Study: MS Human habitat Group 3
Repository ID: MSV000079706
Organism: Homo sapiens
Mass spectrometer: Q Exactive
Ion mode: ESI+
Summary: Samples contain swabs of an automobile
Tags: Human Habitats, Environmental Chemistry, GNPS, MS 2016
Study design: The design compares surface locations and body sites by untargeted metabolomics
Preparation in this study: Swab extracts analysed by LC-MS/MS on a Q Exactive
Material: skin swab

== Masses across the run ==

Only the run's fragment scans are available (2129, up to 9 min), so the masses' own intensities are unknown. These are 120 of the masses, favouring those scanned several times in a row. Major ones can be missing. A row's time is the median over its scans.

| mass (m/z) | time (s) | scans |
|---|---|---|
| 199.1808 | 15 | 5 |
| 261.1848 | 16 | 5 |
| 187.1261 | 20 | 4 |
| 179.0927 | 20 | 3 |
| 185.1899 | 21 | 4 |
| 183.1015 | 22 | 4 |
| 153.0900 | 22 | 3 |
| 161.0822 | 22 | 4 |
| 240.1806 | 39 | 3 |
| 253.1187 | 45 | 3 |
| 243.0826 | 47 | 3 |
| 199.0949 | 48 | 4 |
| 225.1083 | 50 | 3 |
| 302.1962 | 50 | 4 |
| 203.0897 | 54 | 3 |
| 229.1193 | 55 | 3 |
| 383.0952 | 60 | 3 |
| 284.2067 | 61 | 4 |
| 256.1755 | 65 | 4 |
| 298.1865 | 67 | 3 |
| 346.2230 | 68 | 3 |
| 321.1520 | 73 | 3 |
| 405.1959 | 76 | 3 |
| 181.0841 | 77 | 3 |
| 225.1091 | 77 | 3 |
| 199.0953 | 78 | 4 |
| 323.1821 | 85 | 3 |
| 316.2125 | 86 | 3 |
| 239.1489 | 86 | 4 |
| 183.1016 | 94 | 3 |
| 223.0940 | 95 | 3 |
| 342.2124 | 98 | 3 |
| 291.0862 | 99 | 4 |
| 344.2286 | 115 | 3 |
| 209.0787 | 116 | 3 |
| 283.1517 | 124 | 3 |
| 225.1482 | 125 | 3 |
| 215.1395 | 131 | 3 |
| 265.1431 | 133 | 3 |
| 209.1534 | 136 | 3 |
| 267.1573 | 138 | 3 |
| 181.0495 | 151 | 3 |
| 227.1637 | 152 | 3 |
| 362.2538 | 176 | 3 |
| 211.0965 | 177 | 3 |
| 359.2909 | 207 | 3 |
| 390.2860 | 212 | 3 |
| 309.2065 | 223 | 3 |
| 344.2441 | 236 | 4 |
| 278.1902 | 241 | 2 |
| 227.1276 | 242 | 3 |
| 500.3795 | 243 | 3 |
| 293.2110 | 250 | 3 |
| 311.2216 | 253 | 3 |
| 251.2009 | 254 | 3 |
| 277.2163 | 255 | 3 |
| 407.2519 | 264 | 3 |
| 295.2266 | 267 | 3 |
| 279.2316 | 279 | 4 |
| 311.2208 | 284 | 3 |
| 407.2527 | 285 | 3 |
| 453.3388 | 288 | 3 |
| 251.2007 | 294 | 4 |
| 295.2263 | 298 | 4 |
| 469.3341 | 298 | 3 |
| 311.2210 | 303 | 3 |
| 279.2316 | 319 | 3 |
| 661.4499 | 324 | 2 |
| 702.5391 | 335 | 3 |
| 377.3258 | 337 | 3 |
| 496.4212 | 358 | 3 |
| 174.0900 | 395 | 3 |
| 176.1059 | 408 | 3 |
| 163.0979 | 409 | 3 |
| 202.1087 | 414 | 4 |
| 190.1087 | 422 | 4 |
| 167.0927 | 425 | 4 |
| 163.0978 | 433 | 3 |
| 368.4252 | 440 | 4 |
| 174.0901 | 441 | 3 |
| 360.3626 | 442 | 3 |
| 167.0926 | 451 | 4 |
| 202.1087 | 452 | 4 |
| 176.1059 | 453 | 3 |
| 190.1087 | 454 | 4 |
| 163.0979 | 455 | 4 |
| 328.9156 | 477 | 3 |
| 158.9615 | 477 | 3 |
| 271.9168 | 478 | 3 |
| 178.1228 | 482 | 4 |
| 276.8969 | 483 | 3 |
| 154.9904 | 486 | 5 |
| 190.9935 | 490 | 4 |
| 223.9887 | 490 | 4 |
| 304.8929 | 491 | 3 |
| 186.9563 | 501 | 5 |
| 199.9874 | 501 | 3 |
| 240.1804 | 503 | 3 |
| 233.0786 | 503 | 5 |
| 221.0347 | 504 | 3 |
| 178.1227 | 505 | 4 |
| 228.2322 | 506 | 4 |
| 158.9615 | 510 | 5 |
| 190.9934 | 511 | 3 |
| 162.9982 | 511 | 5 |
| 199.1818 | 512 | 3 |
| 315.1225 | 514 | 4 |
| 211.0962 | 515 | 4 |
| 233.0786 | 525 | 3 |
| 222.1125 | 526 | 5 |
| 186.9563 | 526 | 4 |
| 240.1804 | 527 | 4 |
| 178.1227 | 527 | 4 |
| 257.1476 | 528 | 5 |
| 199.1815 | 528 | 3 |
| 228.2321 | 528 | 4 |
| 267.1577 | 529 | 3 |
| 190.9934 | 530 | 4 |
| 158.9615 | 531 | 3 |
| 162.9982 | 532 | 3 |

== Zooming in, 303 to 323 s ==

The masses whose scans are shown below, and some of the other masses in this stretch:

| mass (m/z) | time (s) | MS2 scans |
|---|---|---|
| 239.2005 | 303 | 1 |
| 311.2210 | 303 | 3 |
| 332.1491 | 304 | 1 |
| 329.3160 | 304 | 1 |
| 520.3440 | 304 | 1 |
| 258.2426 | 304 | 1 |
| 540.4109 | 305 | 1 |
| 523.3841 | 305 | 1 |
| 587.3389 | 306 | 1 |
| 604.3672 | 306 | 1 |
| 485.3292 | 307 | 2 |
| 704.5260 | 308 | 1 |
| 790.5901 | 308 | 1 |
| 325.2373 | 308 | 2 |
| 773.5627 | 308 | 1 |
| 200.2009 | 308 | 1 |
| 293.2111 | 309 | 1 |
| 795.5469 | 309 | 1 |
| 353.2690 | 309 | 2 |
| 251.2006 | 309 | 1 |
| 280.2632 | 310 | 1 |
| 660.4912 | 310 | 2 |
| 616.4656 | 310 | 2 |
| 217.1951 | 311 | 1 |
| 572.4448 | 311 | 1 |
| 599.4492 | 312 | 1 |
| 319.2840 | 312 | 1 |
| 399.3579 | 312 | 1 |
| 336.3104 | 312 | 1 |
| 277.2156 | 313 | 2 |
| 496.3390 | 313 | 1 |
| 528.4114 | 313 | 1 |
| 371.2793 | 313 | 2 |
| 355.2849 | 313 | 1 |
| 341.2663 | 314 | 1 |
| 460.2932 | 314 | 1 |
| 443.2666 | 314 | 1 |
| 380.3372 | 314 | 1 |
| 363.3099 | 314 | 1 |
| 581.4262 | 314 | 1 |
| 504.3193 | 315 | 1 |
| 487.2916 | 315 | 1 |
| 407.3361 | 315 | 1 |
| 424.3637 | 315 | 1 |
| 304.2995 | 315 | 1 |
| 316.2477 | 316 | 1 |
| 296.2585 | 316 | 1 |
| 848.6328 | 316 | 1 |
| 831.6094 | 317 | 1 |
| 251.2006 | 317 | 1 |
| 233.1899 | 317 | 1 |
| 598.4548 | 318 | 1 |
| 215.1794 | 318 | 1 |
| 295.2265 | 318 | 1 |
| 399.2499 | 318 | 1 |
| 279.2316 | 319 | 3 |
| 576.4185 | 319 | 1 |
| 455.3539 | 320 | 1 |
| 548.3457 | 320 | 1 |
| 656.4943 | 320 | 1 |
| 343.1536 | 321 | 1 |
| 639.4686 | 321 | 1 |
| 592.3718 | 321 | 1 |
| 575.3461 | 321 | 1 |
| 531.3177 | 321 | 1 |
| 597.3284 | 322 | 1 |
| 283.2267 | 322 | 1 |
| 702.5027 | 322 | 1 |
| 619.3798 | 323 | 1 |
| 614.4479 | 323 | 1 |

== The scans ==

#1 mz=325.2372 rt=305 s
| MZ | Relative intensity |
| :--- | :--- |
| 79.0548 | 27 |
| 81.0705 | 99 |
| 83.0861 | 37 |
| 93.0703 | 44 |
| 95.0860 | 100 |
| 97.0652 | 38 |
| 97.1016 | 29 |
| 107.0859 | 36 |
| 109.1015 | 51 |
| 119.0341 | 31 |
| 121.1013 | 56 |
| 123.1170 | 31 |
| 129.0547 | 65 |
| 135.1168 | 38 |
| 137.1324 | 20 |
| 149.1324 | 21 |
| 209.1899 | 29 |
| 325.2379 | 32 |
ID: A weak lead: MG 16:3, C19H32O4, [M+H]+. Confidence 0.51.
Fragment ions:
79.0548: C6H7+
81.0705: C6H9+
83.0861: C6H11+
93.0703: C7H9+
95.0860: C7H11+
97.0652: C6H9O+
97.1016: C7H13+
107.0859: C8H11+
109.1015: C8H13+
119.0341: C4H7O4+
121.1013: C9H13+
123.1170: C9H15+
129.0547: C6H9O3+
135.1168: C10H15+
137.1324: C10H17+
149.1324: C11H17+
209.1899: C14H25O+
325.2379: C19H33O4+ precursor

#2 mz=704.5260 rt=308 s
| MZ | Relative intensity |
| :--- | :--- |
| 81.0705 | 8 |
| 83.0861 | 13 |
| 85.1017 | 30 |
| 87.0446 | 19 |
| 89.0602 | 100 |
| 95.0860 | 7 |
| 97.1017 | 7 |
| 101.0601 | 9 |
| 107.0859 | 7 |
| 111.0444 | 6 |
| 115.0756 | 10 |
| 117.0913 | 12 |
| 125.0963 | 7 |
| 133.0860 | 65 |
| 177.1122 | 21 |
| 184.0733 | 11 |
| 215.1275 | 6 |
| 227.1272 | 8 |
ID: Small ions: 125.0963 C8H13O+, 117.0913 C6H13O2+, 115.0756 C6H11O2+, 111.0444 C6H7O2+, 107.0859 C8H11+, 101.0601 C5H9O2+, 97.1017 C7H13+, 95.0860 C7H11+, 89.0602 C4H9O2+, 87.0446 C4H7O2+, 85.1017 C6H13+, 83.0861 C6H11+, 81.0705 C6H9+. Often a marker: 89.0602 (polyethylene glycol unit); isomers are possible.

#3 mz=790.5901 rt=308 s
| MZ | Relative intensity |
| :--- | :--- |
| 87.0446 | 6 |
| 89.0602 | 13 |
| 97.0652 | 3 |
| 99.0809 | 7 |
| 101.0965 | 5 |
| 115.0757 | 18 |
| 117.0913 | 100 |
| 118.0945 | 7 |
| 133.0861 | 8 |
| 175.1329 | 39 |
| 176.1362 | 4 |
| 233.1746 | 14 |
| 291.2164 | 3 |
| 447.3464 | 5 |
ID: Likely CC(O)COC(C)COC(C)COC(C)COC(C)COC(C)COC(C)COC(C)COC(C)COC(C)COC(C)COC(C)COC(C)CO (C39H80O14, [M+NH4]+). Confidence 0.74. Class: Organooxygen compounds.
Fragment ions:
87.0446: C4H7O2+
89.0602: C4H9O2+ from *COC(C)CO
99.0809: C6H11O+
101.0965: C6H13O+
115.0757: C6H11O2+
117.0913: C6H13O2+
175.1329: C9H19O3+
233.1746: C12H25O4+
Ranked candidates for C39H80O14 [M+NH4]+:
CC(O)COC(C)COC(C)COC(C)COC(C)COC(C)COC(C)COC(C)COC(C)COC(C)COC(C)COC(C)COC(C)CO, p=0.74
not listed, p=0.26

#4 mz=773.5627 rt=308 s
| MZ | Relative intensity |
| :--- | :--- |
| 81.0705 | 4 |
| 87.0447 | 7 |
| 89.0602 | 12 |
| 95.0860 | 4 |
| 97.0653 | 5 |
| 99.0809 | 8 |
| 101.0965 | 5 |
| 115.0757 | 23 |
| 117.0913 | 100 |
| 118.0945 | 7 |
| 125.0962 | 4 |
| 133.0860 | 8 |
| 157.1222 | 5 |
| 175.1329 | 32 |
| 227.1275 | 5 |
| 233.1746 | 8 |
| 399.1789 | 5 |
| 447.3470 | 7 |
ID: Elutes with scan 3, and the two masses fit one molecule, C39H80O14, as [M+NH4]+ there and [M+H]+ here. Tentatively CC(O)COC(C)COC(C)COC(C)COC(C)COC(C)COC(C)COC(C)COC(C)COC(C)COC(C)COC(C)COC(C)CO (C39H80O14, [M+H]+). Confidence 0.59. Class: Organooxygen compounds. A better scan would help confirm this.
Fragment ions:
81.0705: C6H9+
87.0447: C4H7O2+
89.0602: C4H9O2+
97.0653: C6H9O+
99.0809: C6H11O+
101.0965: C6H13O+
115.0757: C6H11O2+
117.0913: C6H13O2+
157.1222: C9H17O2+
175.1329: C9H19O3+
227.1275: C12H19O4+
233.1746: C12H25O4+
Ranked candidates for C39H80O14 [M+H]+:
CC(O)COC(C)COC(C)COC(C)COC(C)COC(C)COC(C)COC(C)COC(C)COC(C)COC(C)COC(C)COC(C)CO, p=0.59
not listed, p=0.41

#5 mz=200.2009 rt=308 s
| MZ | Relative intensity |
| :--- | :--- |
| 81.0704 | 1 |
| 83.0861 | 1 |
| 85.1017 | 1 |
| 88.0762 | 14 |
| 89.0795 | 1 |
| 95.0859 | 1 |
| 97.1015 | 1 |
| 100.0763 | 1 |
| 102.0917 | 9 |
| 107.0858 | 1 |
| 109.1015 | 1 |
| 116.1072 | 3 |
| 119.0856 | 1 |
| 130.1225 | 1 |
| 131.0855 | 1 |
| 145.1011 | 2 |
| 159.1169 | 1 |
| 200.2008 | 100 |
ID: Likely Dodecanamide, CCCCCCCCCCCC(N)=O or a close isomer (C12H25NO, [M+H]+). Confidence 0.74.
Fragment ions:
81.0704: C6H9+
83.0861: C6H11+
88.0762: C4H10NO+
95.0859: C7H11+
97.1015: C7H13+
100.0763: C5H10NO+
102.0917: C5H12NO+ (C7H14 lost)
107.0858: C8H11+
109.1015: C8H13+
116.1072: C6H14NO+ (C6H12 lost)
130.1225: C7H16NO+ (C5H10 lost)
200.2008: C12H26NO+ precursor

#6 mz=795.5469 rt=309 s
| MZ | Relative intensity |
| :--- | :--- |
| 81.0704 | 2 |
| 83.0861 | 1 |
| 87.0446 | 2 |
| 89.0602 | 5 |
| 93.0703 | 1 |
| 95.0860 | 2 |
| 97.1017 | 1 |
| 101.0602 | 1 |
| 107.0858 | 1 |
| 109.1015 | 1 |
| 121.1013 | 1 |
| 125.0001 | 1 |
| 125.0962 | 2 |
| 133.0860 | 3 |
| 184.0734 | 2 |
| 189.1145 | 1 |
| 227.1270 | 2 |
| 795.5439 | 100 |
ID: Appears at about the same time as scan 3, and together they fit one molecule, C39H80O14, as [M+NH4]+ there and [M+Na]+ here. From this scan alone: Small ions: 121.1013 C9H13+, 109.1015 C8H13+, 107.0858 C8H11+, 101.0602 C5H9O2+, 97.1017 C7H13+, 95.0860 C7H11+, 93.0703 C7H9+, 89.0602 C4H9O2+, 87.0446 C4H7O2+, 83.0861 C6H11+, 81.0704 C6H9+. Often a marker: 89.0602 (polyethylene glycol unit); isomers are possible.

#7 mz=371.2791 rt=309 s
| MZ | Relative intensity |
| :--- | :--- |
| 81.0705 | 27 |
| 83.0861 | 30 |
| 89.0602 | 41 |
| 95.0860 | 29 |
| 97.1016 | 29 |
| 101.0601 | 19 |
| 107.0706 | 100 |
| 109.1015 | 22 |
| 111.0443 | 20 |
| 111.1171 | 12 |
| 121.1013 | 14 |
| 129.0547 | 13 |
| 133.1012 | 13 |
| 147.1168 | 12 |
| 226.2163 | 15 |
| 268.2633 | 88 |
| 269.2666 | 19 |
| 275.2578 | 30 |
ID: Ion formula probably C21H39O5+. Another ion of the same compound would help confirm this. Confidence 0.88.
Fragment ions:
81.0705: C6H9+
83.0861: C6H11+
95.0860: C7H11+
97.1016: C7H13+
101.0601: C5H9O2+
107.0706: C4H11O3+
109.1015: C8H13+
111.0443: C6H7O2+
111.1171: C8H15+
121.1013: C9H13+
129.0547: C6H9O3+
147.1168: C11H15+
275.2578: C16H35O3+ (C5H4O2 lost)

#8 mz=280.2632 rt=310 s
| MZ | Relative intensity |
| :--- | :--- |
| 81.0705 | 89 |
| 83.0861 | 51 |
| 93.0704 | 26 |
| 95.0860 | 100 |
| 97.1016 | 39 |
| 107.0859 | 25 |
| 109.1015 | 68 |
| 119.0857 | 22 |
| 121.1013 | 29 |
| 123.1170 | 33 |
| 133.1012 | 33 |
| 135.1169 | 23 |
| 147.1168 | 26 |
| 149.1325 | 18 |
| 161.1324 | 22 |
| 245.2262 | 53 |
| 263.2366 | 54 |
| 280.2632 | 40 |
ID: Likely the lipid FA 18:2 amide (C18H33NO, [M+H]+). Confidence 0.79.
Fragment ions:
81.0705: C6H9+
83.0861: C6H11+
93.0704: C7H9+
95.0860: C7H11+
97.1016: C7H13+
107.0859: C8H11+
109.1015: C8H13+
119.0857: C9H11+
121.1013: C9H13+
123.1170: C9H15+
135.1169: C10H15+
147.1168: C11H15+
149.1325: C11H17+
245.2262: C18H29+ (H2O + NH3 lost)
263.2366: C18H31O+ (NH3 lost)
280.2632: C18H34NO+ precursor

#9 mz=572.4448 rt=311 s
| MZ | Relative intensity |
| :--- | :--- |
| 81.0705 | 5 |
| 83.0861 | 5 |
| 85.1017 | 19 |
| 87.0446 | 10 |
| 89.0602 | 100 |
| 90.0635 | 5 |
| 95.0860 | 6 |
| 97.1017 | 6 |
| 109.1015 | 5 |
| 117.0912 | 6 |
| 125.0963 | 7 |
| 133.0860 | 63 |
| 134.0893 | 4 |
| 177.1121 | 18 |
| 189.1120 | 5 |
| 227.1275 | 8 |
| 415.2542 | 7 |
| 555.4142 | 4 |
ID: Small ions: 125.0963 C8H13O+, 117.0912 C6H13O2+, 97.1017 C7H13+, 95.0860 C7H11+, 89.0602 C4H9O2+, 87.0446 C4H7O2+, 85.1017 C6H13+, 83.0861 C6H11+. Often a marker: 89.0602 (polyethylene glycol unit); isomers are possible.

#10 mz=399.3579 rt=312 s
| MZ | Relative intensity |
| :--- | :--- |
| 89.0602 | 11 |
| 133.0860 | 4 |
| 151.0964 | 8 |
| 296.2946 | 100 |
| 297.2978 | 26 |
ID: Likely pendecamaine, CCCCCCCCCCCCCCCC(=O)NCCC[N+](C)(C)CC(=O)[O-] or a close isomer (C23H46N2O3, [M+H]+). Confidence 0.80. Class: Carboxylic acids and derivatives.
Fragment ions:
296.2946: C19H38NO+

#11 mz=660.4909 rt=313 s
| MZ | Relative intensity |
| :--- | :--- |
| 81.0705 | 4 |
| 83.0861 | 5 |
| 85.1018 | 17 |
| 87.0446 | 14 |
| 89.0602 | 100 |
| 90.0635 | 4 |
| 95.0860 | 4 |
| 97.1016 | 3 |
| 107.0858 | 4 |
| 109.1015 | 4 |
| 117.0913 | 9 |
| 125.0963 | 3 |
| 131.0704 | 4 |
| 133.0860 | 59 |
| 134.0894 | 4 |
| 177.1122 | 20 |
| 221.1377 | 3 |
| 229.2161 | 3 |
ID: Tentatively CCCCCCCCCCOCCOCCOCCOCCOCCOCCOCCOCCOCCOCCOCCO or a related isomer (C32H66O12, [M+NH4]+). Confidence 0.57. Class: Organooxygen compounds.
Fragment ions:
83.0861: C6H11+
85.1018: C6H13+
87.0446: C4H7O2+
89.0602: C4H9O2+
95.0860: C7H11+
117.0913: C6H13O2+
177.1122: C8H17O4+

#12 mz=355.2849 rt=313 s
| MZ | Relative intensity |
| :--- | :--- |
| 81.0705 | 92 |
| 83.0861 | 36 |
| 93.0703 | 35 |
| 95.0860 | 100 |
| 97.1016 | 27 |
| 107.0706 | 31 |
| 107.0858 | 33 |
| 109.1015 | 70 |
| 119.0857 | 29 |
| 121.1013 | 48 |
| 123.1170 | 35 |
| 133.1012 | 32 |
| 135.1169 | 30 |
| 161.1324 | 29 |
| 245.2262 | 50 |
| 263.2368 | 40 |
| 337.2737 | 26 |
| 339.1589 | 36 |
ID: Likely formula C21H38O4 ([M+H]+, ion C21H39O4+). Confidence 0.94.
Fragment ions:
81.0705: C6H9+
83.0861: C6H11+
93.0703: C7H9+
95.0860: C7H11+
97.1016: C7H13+
107.0706: C4H11O3+
107.0858: C8H11+
109.1015: C8H13+
119.0857: C9H11+
121.1013: C9H13+
123.1170: C9H15+
135.1169: C10H15+
161.1324: C12H17+
245.2262: C18H29+
263.2368: C18H31O+ (C3H8O3 lost)
337.2737: C21H37O3+ (H2O lost)

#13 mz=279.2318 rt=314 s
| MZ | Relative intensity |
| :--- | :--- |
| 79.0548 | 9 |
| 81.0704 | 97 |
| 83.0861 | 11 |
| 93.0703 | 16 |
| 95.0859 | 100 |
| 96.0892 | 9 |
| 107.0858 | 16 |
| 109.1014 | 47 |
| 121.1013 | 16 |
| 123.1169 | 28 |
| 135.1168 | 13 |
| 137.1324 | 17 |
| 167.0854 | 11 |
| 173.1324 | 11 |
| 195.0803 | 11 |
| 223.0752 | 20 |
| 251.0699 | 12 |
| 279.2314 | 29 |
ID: Likely the lipid FA 18:3 (C18H30O2, [M+H]+). Confidence 0.82.
Fragment ions:
79.0548: C6H7+
81.0704: C6H9+
83.0861: C6H11+
93.0703: C7H9+
95.0859: C7H11+
107.0858: C8H11+
109.1014: C8H13+
121.1013: C9H13+
123.1169: C9H15+
135.1168: C10H15+
137.1324: C10H17+
279.2314: C18H31O2+ precursor

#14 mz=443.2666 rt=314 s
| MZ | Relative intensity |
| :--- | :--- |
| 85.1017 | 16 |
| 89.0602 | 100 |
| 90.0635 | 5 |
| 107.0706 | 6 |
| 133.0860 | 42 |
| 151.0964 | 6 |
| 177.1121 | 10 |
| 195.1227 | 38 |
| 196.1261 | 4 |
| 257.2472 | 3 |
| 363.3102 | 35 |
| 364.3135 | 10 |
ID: Likely CCCCCCCCCCCCOCCOCCOCCOCCOS(=O)(=O)O or a close isomer (C20H42O8S, [M+H]+). Confidence 0.73. Class: Organic sulfuric acids and derivatives.
Fragment ions:
85.1017: C6H13+
89.0602: C4H9O2+
107.0706: C4H11O3+
151.0964: C6H15O4+
177.1121: C8H17O4+
195.1227: C8H19O5+
363.3102: C20H43O5+ (SO3 lost)

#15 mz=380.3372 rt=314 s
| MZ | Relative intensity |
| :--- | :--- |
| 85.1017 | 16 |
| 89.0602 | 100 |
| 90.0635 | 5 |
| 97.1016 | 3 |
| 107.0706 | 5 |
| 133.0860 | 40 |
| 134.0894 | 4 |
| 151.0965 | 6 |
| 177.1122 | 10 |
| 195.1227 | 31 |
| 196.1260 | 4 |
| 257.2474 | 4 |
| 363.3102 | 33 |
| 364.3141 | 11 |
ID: Likely 3,6,9,12-Tetraoxatetracosan-1-ol, CCCCCCCCCCCCOCCOCCOCCOCCO or a close isomer (C20H42O5, [M+NH4]+). Confidence 0.82. Class: Organooxygen compounds.
Fragment ions:
85.1017: C6H13+
107.0706: C4H11O3+
151.0965: C6H15O4+
195.1227: C8H19O5+
363.3102: C20H43O5+ (NH3 lost)

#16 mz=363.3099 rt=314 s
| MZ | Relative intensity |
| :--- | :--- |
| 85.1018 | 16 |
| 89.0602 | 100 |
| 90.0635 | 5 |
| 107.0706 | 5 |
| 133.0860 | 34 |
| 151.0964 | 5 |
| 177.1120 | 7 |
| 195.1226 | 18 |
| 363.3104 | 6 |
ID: Comes out with scan 15, and together they fit one molecule, C20H42O5, as [M+NH4]+ there and [M+H]+ here. So this ion is probably C20H43O5+.
Fragment ions:
85.1018: C6H13+
107.0706: C4H11O3+
151.0964: C6H15O4+
195.1226: C8H19O5+
363.3104: C20H43O5+ precursor

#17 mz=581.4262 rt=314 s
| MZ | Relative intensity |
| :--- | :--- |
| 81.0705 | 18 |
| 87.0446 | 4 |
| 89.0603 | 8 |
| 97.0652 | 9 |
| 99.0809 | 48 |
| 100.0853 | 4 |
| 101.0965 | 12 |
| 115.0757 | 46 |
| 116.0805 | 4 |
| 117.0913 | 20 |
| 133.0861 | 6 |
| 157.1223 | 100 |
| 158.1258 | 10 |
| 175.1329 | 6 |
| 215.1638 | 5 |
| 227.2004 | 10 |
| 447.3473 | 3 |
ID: Likely formula C30H60O10 ([M+H]+, ion C30H61O10+). Confidence 0.80.
Fragment ions:
81.0705: C6H9+
87.0446: C4H7O2+
89.0603: C4H9O2+
97.0652: C6H9O+
99.0809: C6H11O+
101.0965: C6H13O+
115.0757: C6H11O2+
117.0913: C6H13O2+
157.1223: C9H17O2+
175.1329: C9H19O3+
215.1638: C12H23O3+
227.2004: C14H27O2+
Ranked candidates for C30H60O10 [M+H]+:
C=CCOCC(C)OCC(C)OCC(C)OCC(C)OCC(C)OCC(C)OCC(C)OCC(C)OCC(C)O (in silico), p=0.06
1,5,9,13,17,21,25,29,33,37-decaoxacyclotetracontane, C1COCCCOCCCOCCCOCCCOCCCOCCCOCCCOCCCOCCCOC1, p=0.05
not listed, p=0.89

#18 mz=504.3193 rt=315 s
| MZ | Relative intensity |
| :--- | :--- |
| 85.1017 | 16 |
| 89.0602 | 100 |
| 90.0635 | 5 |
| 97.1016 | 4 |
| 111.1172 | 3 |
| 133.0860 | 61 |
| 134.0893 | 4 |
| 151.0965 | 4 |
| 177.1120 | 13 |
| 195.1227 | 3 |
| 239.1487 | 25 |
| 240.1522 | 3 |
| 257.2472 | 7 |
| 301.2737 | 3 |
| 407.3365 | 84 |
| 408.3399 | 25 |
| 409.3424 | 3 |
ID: Likely C12-alkyl-5-ethoxy-sulfate, CCCCCCCCCCCCOCCOCCOCCOCCOCCOS(=O)(=O)O or a close isomer (C22H46O9S, [M+NH4]+). Confidence 0.74. Class: Organic sulfuric acids and derivatives.
Fragment ions:
85.1017: C6H13+
89.0602: C4H9O2+
97.1016: C7H13+
151.0965: C6H15O4+
177.1120: C8H17O4+
239.1487: C10H23O6+
257.2472: C16H33O2+
407.3365: C22H47O6+ (H3NO3S lost)

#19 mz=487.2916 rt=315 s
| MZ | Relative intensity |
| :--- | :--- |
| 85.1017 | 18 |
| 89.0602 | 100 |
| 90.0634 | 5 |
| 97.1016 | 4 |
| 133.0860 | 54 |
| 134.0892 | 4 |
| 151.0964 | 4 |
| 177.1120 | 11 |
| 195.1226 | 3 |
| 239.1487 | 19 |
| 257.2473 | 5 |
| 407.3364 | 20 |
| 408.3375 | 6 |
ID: Comes out with scan 18, and together they fit one molecule, C22H46O9S, as [M+NH4]+ there and [M+H]+ here. Tentatively C12-alkyl-5-ethoxy-sulfate, CCCCCCCCCCCCOCCOCCOCCOCCOCCOS(=O)(=O)O or a related isomer (C22H46O9S, [M+H]+). Confidence 0.62. Class: Organic sulfuric acids and derivatives.
Fragment ions:
85.1017: C6H13+
89.0602: C4H9O2+
97.1016: C7H13+
177.1120: C8H17O4+
239.1487: C10H23O6+
257.2473: C16H33O2+
407.3364: C22H47O6+ (SO3 lost)

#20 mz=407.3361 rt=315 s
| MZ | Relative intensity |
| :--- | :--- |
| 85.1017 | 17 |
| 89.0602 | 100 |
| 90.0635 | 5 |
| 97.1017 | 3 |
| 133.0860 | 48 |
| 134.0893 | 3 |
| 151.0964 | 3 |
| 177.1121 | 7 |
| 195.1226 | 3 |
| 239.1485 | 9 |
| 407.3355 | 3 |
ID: [M+H]+ of C22H46O6. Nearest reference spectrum Laureth-5, CCCCCCCCCCCCOCCOCCOCCOCCOCCO; the fit is partial, so an isomer is as likely. Chain, branch and double-bond positions are not determined. Class: Organic oxygen compounds > Organooxygen compounds.
Fragment ions:
85.1017: C6H13+
97.1017: C7H13+
151.0964: C6H15O4+
195.1226: C8H19O5+
239.1485: C10H23O6+
407.3355: C22H47O6+ precursor

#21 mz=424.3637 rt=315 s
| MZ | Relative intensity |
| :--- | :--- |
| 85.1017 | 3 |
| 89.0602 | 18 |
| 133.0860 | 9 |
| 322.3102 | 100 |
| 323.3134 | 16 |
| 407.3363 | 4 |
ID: Comes out with scan 20, and the two masses fit one molecule, C22H46O6, as [M+H]+ there and [M+NH4]+ here. The ion is then C22H50NO6+.
Fragment ions:
322.3102: C21H40NO+

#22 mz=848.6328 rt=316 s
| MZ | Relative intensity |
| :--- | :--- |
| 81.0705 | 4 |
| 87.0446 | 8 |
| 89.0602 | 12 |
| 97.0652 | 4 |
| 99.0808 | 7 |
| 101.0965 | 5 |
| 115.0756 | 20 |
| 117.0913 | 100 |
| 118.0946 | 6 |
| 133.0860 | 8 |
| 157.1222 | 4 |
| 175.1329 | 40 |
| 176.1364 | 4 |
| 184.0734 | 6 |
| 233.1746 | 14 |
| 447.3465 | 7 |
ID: Likely CC(O)COC(C)COC(C)COC(C)COC(C)COC(C)COC(C)COC(C)COC(C)COC(C)COC(C)COC(C)COC(C)COC(C)CO (C42H86O15, [M+NH4]+). Confidence 0.77. Class: Organooxygen compounds.
Fragment ions:
81.0705: C6H9+
87.0446: C4H7O2+
89.0602: C4H9O2+ from *COC(C)CO
99.0808: C6H11O+
101.0965: C6H13O+
115.0756: C6H11O2+
117.0913: C6H13O2+
175.1329: C9H19O3+
233.1746: C12H25O4+
447.3465: C28H47O4+
Ranked candidates for C42H86O15 [M+NH4]+:
CC(O)COC(C)COC(C)COC(C)COC(C)COC(C)COC(C)COC(C)COC(C)COC(C)COC(C)COC(C)COC(C)COC(C)CO, p=0.77
not listed, p=0.23

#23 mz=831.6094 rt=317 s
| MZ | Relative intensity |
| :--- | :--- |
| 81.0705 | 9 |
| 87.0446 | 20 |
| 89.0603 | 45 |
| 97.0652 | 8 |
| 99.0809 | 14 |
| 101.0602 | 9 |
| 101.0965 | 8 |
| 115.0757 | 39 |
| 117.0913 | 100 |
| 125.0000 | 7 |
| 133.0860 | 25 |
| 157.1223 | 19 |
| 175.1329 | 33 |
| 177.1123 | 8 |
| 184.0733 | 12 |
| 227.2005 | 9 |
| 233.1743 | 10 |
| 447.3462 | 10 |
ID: Elutes with scan 22, and the two masses fit one molecule, C42H86O15, as [M+NH4]+ there and [M+H]+ here. Going by this scan only: Small ions: 117.0913 C6H13O2+, 115.0757 C6H11O2+, 101.0965 C6H13O+, 101.0602 C5H9O2+, 99.0809 C6H11O+, 97.0652 C6H9O+, 89.0603 C4H9O2+, 87.0446 C4H7O2+, 81.0705 C6H9+. Often a marker: 89.0603 (polyethylene glycol unit); isomers are possible.

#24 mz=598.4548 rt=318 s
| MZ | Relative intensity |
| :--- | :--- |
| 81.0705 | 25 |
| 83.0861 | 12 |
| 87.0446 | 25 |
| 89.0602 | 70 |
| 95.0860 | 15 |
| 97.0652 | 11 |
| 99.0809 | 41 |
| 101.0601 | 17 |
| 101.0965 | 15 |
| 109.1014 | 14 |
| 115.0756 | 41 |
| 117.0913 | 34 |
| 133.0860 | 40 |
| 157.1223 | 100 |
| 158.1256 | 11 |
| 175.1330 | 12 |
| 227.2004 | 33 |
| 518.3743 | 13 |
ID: Appears at about the same time as scan 17, and together they fit one molecule, C30H60O10, as [M+H]+ there and [M+NH4]+ here. Going by this scan only: Small ions: 117.0913 C6H13O2+, 115.0756 C6H11O2+, 109.1014 C8H13+, 101.0965 C6H13O+, 101.0601 C5H9O2+, 99.0809 C6H11O+, 97.0652 C6H9O+, 95.0860 C7H11+, 89.0602 C4H9O2+, 87.0446 C4H7O2+, 83.0861 C6H11+, 81.0705 C6H9+. Often a marker: 89.0602 (polyethylene glycol unit); isomers are possible.

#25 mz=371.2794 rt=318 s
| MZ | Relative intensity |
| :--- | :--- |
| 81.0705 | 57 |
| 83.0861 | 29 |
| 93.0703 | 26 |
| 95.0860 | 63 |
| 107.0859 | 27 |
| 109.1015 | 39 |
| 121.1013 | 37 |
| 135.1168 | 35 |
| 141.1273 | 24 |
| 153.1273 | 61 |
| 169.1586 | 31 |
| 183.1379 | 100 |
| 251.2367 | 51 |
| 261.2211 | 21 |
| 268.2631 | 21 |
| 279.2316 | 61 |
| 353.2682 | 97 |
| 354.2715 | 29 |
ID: Likely formula C21H38O5 ([M+H]+, ion C21H39O5+). Confidence 0.87.
Fragment ions:
81.0705: C6H9+
83.0861: C6H11+
93.0703: C7H9+
95.0860: C7H11+
107.0859: C8H11+
109.1015: C8H13+
121.1013: C9H13+
135.1168: C10H15+
141.1273: C9H17O+
153.1273: C10H17O+
169.1586: C11H21O+
183.1379: C11H19O2+
251.2367: C17H31O+
261.2211: C18H29O+
279.2316: C18H31O2+ (C3H8O3 lost)
353.2682: C21H37O4+ (H2O lost)

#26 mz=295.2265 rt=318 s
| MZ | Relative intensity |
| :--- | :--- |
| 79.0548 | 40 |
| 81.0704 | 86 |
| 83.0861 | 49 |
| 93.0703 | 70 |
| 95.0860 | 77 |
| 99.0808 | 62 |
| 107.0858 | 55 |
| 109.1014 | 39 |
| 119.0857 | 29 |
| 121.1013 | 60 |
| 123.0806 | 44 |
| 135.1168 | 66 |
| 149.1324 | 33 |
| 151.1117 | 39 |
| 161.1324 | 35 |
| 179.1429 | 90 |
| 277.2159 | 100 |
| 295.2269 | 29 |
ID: Ion formula C18H31O3+; adduct and structure open. Confidence 1.00.
Fragment ions:
79.0548: C6H7+
81.0704: C6H9+
83.0861: C6H11+
93.0703: C7H9+
95.0860: C7H11+
99.0808: C6H11O+
107.0858: C8H11+
109.1014: C8H13+
119.0857: C9H11+
121.1013: C9H13+
135.1168: C10H15+
149.1324: C11H17+
151.1117: C10H15O+
161.1324: C12H17+
179.1429: C12H19O+
277.2159: C18H29O2+ (H2O lost)
295.2269: C18H31O3+ precursor

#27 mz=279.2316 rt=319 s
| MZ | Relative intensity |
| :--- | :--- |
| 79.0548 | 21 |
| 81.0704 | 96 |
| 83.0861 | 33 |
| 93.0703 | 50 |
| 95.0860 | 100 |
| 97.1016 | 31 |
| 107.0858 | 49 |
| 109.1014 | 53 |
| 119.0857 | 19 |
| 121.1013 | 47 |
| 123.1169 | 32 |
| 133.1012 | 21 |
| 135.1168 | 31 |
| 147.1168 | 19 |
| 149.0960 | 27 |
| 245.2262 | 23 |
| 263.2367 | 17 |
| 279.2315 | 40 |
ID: Ion formula C18H31O2+; adduct and structure open. Confidence 1.00. Class: Fatty Acyls.
Fragment ions:
79.0548: C6H7+
81.0704: C6H9+
83.0861: C6H11+
93.0703: C7H9+
95.0860: C7H11+
97.1016: C7H13+
107.0858: C8H11+
109.1014: C8H13+
119.0857: C9H11+
121.1013: C9H13+
123.1169: C9H15+
135.1168: C10H15+
147.1168: C11H15+
149.0960: C10H13O+
279.2315: C18H31O2+ precursor

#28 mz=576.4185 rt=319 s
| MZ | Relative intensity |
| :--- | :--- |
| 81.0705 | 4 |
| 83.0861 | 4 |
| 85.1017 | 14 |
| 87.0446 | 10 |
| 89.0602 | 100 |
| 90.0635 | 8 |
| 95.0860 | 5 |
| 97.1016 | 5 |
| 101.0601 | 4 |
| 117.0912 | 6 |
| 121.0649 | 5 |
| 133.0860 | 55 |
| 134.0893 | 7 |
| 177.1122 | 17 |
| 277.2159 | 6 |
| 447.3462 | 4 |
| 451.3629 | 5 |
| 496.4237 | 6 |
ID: Small ions: 117.0912 C6H13O2+, 89.0602 C4H9O2+, 87.0446 C4H7O2+, 85.1017 C6H13+. Often a marker: 89.0602 (polyethylene glycol unit); isomers are possible.

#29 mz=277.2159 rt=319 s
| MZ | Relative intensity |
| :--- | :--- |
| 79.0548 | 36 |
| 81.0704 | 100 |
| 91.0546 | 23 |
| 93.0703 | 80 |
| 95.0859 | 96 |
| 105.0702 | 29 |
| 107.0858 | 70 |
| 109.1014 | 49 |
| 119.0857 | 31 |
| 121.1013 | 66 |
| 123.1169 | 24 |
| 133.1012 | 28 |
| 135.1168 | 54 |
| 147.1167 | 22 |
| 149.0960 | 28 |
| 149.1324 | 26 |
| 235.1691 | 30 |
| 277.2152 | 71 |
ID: Ion formula C18H29O2+; adduct and structure open. May be an in-source fragment. Confidence 1.00.
Fragment ions:
79.0548: C6H7+
81.0704: C6H9+
91.0546: C7H7+
93.0703: C7H9+
95.0859: C7H11+
105.0702: C8H9+
107.0858: C8H11+
109.1014: C8H13+
119.0857: C9H11+
121.1013: C9H13+
123.1169: C9H15+
135.1168: C10H15+
147.1167: C11H15+
149.0960: C10H13O+
149.1324: C11H17+
235.1691: C15H23O2+ (C3H6 lost)
277.2152: C18H29O2+ precursor

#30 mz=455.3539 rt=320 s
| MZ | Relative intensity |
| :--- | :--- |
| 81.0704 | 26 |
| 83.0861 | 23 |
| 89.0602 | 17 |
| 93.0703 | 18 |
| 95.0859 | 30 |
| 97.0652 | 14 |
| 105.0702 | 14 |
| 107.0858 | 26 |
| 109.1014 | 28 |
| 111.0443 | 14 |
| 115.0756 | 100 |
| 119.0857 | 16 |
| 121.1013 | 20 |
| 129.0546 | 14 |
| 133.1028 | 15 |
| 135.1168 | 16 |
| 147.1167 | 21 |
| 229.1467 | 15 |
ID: Ion formula probably C30H47O3+. Confidence 0.86.
Fragment ions:
81.0704: C6H9+
83.0861: C6H11+
93.0703: C7H9+
95.0859: C7H11+
97.0652: C6H9O+
105.0702: C8H9+
107.0858: C8H11+
109.1014: C8H13+
111.0443: C6H7O2+
115.0756: C6H11O2+
119.0857: C9H11+
121.1013: C9H13+
129.0546: C6H9O3+
135.1168: C10H15+
147.1167: C11H15+

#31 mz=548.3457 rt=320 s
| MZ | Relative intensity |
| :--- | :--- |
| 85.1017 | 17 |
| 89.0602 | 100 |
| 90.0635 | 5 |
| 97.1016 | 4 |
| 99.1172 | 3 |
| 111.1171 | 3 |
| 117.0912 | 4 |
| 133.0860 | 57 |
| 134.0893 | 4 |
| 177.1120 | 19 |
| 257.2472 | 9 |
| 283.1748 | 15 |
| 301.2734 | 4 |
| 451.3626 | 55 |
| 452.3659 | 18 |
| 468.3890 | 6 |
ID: Tentatively CCCCCCCCCCCCOCCOCCOCCOCCOCCOCCOS(=O)(=O)O or a related isomer (C24H50O10S, [M+NH4]+). Confidence 0.70. Class: Organic sulfuric acids and derivatives.
Fragment ions:
85.1017: C6H13+
89.0602: C4H9O2+
177.1120: C8H17O4+
257.2472: C16H33O2+
283.1748: C12H27O7+
301.2734: C18H37O3+
451.3626: C24H51O7+ (H3NO3S lost)

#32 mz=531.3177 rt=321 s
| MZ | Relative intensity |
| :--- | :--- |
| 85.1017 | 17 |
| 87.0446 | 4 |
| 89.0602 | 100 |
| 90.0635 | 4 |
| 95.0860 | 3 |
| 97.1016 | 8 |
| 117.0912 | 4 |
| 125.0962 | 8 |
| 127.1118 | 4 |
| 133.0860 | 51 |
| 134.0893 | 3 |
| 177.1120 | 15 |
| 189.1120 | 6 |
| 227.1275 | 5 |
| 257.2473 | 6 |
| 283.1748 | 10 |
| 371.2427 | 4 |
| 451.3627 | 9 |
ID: Comes out with scan 31, and the two masses fit one molecule, C24H50O10S, as [M+NH4]+ there and [M+H]+ here. Tentatively CCCCCCCCCCCCOCCOCCOCCOCCOCCOCCOS(=O)(=O)O or a related isomer (C24H50O10S, [M+H]+). Confidence 0.59.
Fragment ions:
85.1017: C6H13+
87.0446: C4H7O2+
89.0602: C4H9O2+
97.1016: C7H13+
125.0962: C8H13O+
177.1120: C8H17O4+
189.1120: C9H17O4+
227.1275: C12H19O4+
257.2473: C16H33O2+
283.1748: C12H27O7+
451.3627: C24H51O7+ (SO3 lost)

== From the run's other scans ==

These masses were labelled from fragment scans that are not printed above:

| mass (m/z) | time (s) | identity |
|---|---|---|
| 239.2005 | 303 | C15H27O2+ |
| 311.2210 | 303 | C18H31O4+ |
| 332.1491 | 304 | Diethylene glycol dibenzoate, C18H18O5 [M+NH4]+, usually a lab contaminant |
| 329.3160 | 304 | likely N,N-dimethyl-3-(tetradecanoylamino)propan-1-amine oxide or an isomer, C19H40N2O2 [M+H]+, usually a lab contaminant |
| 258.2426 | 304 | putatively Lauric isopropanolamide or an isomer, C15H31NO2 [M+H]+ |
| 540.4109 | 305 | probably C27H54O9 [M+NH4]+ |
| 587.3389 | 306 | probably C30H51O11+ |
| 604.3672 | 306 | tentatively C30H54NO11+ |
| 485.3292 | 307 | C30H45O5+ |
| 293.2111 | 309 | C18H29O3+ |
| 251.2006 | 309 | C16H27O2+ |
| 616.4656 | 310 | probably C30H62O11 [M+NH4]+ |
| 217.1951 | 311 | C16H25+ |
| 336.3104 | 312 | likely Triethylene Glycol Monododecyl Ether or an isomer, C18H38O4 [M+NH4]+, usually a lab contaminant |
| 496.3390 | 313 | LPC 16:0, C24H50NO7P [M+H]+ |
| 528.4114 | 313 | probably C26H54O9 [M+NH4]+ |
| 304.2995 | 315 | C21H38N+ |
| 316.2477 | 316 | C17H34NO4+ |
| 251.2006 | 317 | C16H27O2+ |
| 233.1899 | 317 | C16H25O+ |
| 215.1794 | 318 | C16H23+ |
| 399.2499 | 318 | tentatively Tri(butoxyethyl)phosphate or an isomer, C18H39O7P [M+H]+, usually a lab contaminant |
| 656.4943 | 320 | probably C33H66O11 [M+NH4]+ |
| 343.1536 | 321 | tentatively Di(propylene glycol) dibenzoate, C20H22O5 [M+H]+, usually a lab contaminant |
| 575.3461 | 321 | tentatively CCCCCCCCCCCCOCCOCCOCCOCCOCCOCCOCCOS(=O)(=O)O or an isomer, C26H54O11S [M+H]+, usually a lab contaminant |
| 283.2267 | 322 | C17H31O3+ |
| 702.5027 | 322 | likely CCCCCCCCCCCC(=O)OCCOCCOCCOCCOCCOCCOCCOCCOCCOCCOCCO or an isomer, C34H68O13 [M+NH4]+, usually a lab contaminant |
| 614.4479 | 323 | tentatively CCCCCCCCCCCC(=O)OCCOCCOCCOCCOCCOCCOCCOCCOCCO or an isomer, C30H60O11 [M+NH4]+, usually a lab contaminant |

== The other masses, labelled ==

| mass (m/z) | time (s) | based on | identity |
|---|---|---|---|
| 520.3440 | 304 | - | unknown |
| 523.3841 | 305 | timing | probably [M+H]+ of the molecule that gives 540.4109 (C27H54O9) |
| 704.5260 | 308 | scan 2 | unknown |
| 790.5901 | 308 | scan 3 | likely CC(O)COC(C)COC(C)COC(C)COC(C)COC(C)COC(C)COC(C)COC(C)COC(C)COC(C)COC(C)COC(C)CO, C39H80O14 [M+NH4]+, usually a lab contaminant |
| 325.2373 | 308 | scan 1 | tentatively MG 16:3, C19H32O4 [M+H]+ |
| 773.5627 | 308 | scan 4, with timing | probably [M+H]+ of the molecule that gives 790.5901 (C39H80O14), usually a lab contaminant |
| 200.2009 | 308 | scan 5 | likely Dodecanamide or an isomer, C12H25NO [M+H]+, usually a lab contaminant |
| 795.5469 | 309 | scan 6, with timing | probably [M+Na]+ of the molecule that gives 790.5901 (C39H80O14), usually a lab contaminant |
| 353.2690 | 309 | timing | probably [M+H-H2O]+ of the molecule that gives 371.2793 (C21H38O5) |
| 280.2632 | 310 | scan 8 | likely FA 18:2 amide, C18H33NO [M+H]+ |
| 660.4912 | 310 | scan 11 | tentatively CCCCCCCCCCOCCOCCOCCOCCOCCOCCOCCOCCOCCOCCOCCO or an isomer, C32H66O12 [M+NH4]+, usually a lab contaminant |
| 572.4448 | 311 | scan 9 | unknown |
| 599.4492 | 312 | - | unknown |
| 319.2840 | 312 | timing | probably [M+H]+ of the molecule that gives 336.3104 (likely Triethylene Glycol Monododecyl Ether or an isomer), usually a lab contaminant |
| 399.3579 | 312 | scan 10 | likely pendecamaine or an isomer, C23H46N2O3 [M+H]+, usually a lab contaminant |
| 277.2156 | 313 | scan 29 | C18H29O2+ |
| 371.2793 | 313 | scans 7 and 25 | probably C21H38O5 [M+H]+ |
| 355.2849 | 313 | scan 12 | probably C21H38O4 [M+H]+ |
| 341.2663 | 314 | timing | probably [M+Na]+ of the molecule that gives 336.3104 (likely Triethylene Glycol Monododecyl Ether or an isomer), usually a lab contaminant |
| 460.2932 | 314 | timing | probably [M+NH4]+ of the molecule that gives 443.2666 (likely CCCCCCCCCCCCOCCOCCOCCOCCOS(=O)(=O)O or an isomer), usually a lab contaminant |
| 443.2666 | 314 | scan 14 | likely CCCCCCCCCCCCOCCOCCOCCOCCOS(=O)(=O)O or an isomer, C20H42O8S [M+H]+, usually a lab contaminant |
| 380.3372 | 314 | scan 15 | likely 3,6,9,12-Tetraoxatetracosan-1-ol or an isomer, C20H42O5 [M+NH4]+, usually a lab contaminant |
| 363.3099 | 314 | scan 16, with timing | probably [M+H]+ of the molecule that gives 380.3372 (likely 3,6,9,12-Tetraoxatetracosan-1-ol or an isomer), usually a lab contaminant |
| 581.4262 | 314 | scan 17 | probably C30H60O10 [M+H]+ |
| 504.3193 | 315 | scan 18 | likely C12-alkyl-5-ethoxy-sulfate or an isomer, C22H46O9S [M+NH4]+, usually a lab contaminant |
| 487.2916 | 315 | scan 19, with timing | probably [M+H]+ of the molecule that gives 504.3193 (likely C12-alkyl-5-ethoxy-sulfate or an isomer), usually a lab contaminant |
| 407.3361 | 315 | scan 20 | tentatively Laureth-5 or an isomer, C22H46O6 [M+H]+, usually a lab contaminant |
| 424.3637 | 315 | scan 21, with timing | probably [M+NH4]+ of the molecule that gives 407.3361 (tentatively Laureth-5 or an isomer), usually a lab contaminant |
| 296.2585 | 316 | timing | probably [M+NH4]+ of the molecule that gives 279.2316 (likely FA 18:3) |
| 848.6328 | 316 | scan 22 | likely CC(O)COC(C)COC(C)COC(C)COC(C)COC(C)COC(C)COC(C)COC(C)COC(C)COC(C)COC(C)COC(C)COC(C)CO, C42H86O15 [M+NH4]+, usually a lab contaminant |
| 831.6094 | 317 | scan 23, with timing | probably [M+H]+ of the molecule that gives 848.6328 (C42H86O15), usually a lab contaminant |
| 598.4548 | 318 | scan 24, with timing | probably [M+NH4]+ of the molecule that gives 581.4262 (C30H60O10) |
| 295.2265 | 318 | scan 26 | C18H31O3+ |
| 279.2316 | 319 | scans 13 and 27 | likely FA 18:3, C18H30O2 [M+H]+ |
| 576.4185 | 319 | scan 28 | unknown |
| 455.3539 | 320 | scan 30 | tentatively C30H47O3+ |
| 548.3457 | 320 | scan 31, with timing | probably [M+NH4]+ of the molecule that gives 531.3177 (tentatively CCCCCCCCCCCCOCCOCCOCCOCCOCCOCCOS(=O)(=O)O or an isomer), usually a lab contaminant |
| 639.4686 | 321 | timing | probably [M+H]+ of the molecule that gives 656.4943 (C33H66O11) |
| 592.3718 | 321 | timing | probably [M+NH4]+ of the molecule that gives 575.3461 (tentatively CCCCCCCCCCCCOCCOCCOCCOCCOCCOCCOCCOS(=O)(=O)O or an isomer), usually a lab contaminant |
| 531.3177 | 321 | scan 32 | tentatively CCCCCCCCCCCCOCCOCCOCCOCCOCCOCCOS(=O)(=O)O or an isomer, C24H50O10S [M+H]+, usually a lab contaminant |
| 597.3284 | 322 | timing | probably [M+Na]+ of the molecule that gives 575.3461 (tentatively CCCCCCCCCCCCOCCOCCOCCOCCOCCOCCOCCOS(=O)(=O)O or an isomer), usually a lab contaminant |
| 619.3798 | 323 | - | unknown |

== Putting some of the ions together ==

- At 305 s, 2 masses probably come from one molecule, C27H54O9: 540.4109 [M+NH4]+ and 523.3841 [M+H]+.
- At 308 s, 3 masses probably come from one molecule, likely CC(O)COC(C)COC(C)COC(C)COC(C)COC(C)COC(C)COC(C)COC(C)COC(C)COC(C)COC(C)COC(C)CO (C39H80O14), usually a lab contaminant: 790.5901 [M+NH4]+, 773.5627 [M+H]+ and 795.5469 [M+Na]+.
- At 312 s, 3 masses probably come from one molecule, likely Triethylene Glycol Monododecyl Ether or an isomer (C18H38O4), usually a lab contaminant: 336.3104 [M+NH4]+, 319.2840 [M+H]+ and 341.2663 [M+Na]+.
- At 313 s, 2 masses probably come from one molecule, C21H38O5: 371.2793 [M+H]+ and 353.2690 [M+H-H2O]+.
- At 314 s, 2 masses probably come from one molecule, likely CCCCCCCCCCCCOCCOCCOCCOCCOS(=O)(=O)O or an isomer (C20H42O8S), usually a lab contaminant: 443.2666 [M+H]+ and 460.2932 [M+NH4]+.
- At 314 s, 2 masses probably come from one molecule, likely 3,6,9,12-Tetraoxatetracosan-1-ol or an isomer (C20H42O5), usually a lab contaminant: 380.3372 [M+NH4]+ and 363.3099 [M+H]+.
- At 314 s, 2 masses probably come from one molecule, C30H60O10: 581.4262 [M+H]+ and 598.4548 [M+NH4]+.
- At 315 s, 2 masses probably come from one molecule, likely C12-alkyl-5-ethoxy-sulfate or an isomer (C22H46O9S), usually a lab contaminant: 504.3193 [M+NH4]+ and 487.2916 [M+H]+.
- At 315 s, 2 masses probably come from one molecule, tentatively Laureth-5 or an isomer (C22H46O6), usually a lab contaminant: 407.3361 [M+H]+ and 424.3637 [M+NH4]+.
- At 316 s, 2 masses probably come from one molecule, likely CC(O)COC(C)COC(C)COC(C)COC(C)COC(C)COC(C)COC(C)COC(C)COC(C)COC(C)COC(C)COC(C)COC(C)CO (C42H86O15), usually a lab contaminant: 848.6328 [M+NH4]+ and 831.6094 [M+H]+.
- At 319 s, 2 masses probably come from one molecule, likely FA 18:3 (C18H30O2): 279.2316 [M+H]+ and 296.2585 [M+NH4]+.
- At 320 s, 2 masses probably come from one molecule, C33H66O11: 656.4943 [M+NH4]+ and 639.4686 [M+H]+.
- At 321 s, 3 masses probably come from one molecule, tentatively CCCCCCCCCCCCOCCOCCOCCOCCOCCOCCOCCOS(=O)(=O)O or an isomer (C26H54O11S), usually a lab contaminant: 575.3461 [M+H]+, 597.3284 [M+Na]+ and 592.3718 [M+NH4]+.
- At 321 s, 2 masses probably come from one molecule, tentatively CCCCCCCCCCCCOCCOCCOCCOCCOCCOCCOS(=O)(=O)O or an isomer (C24H50O10S), usually a lab contaminant: 531.3177 [M+H]+ and 548.3457 [M+NH4]+.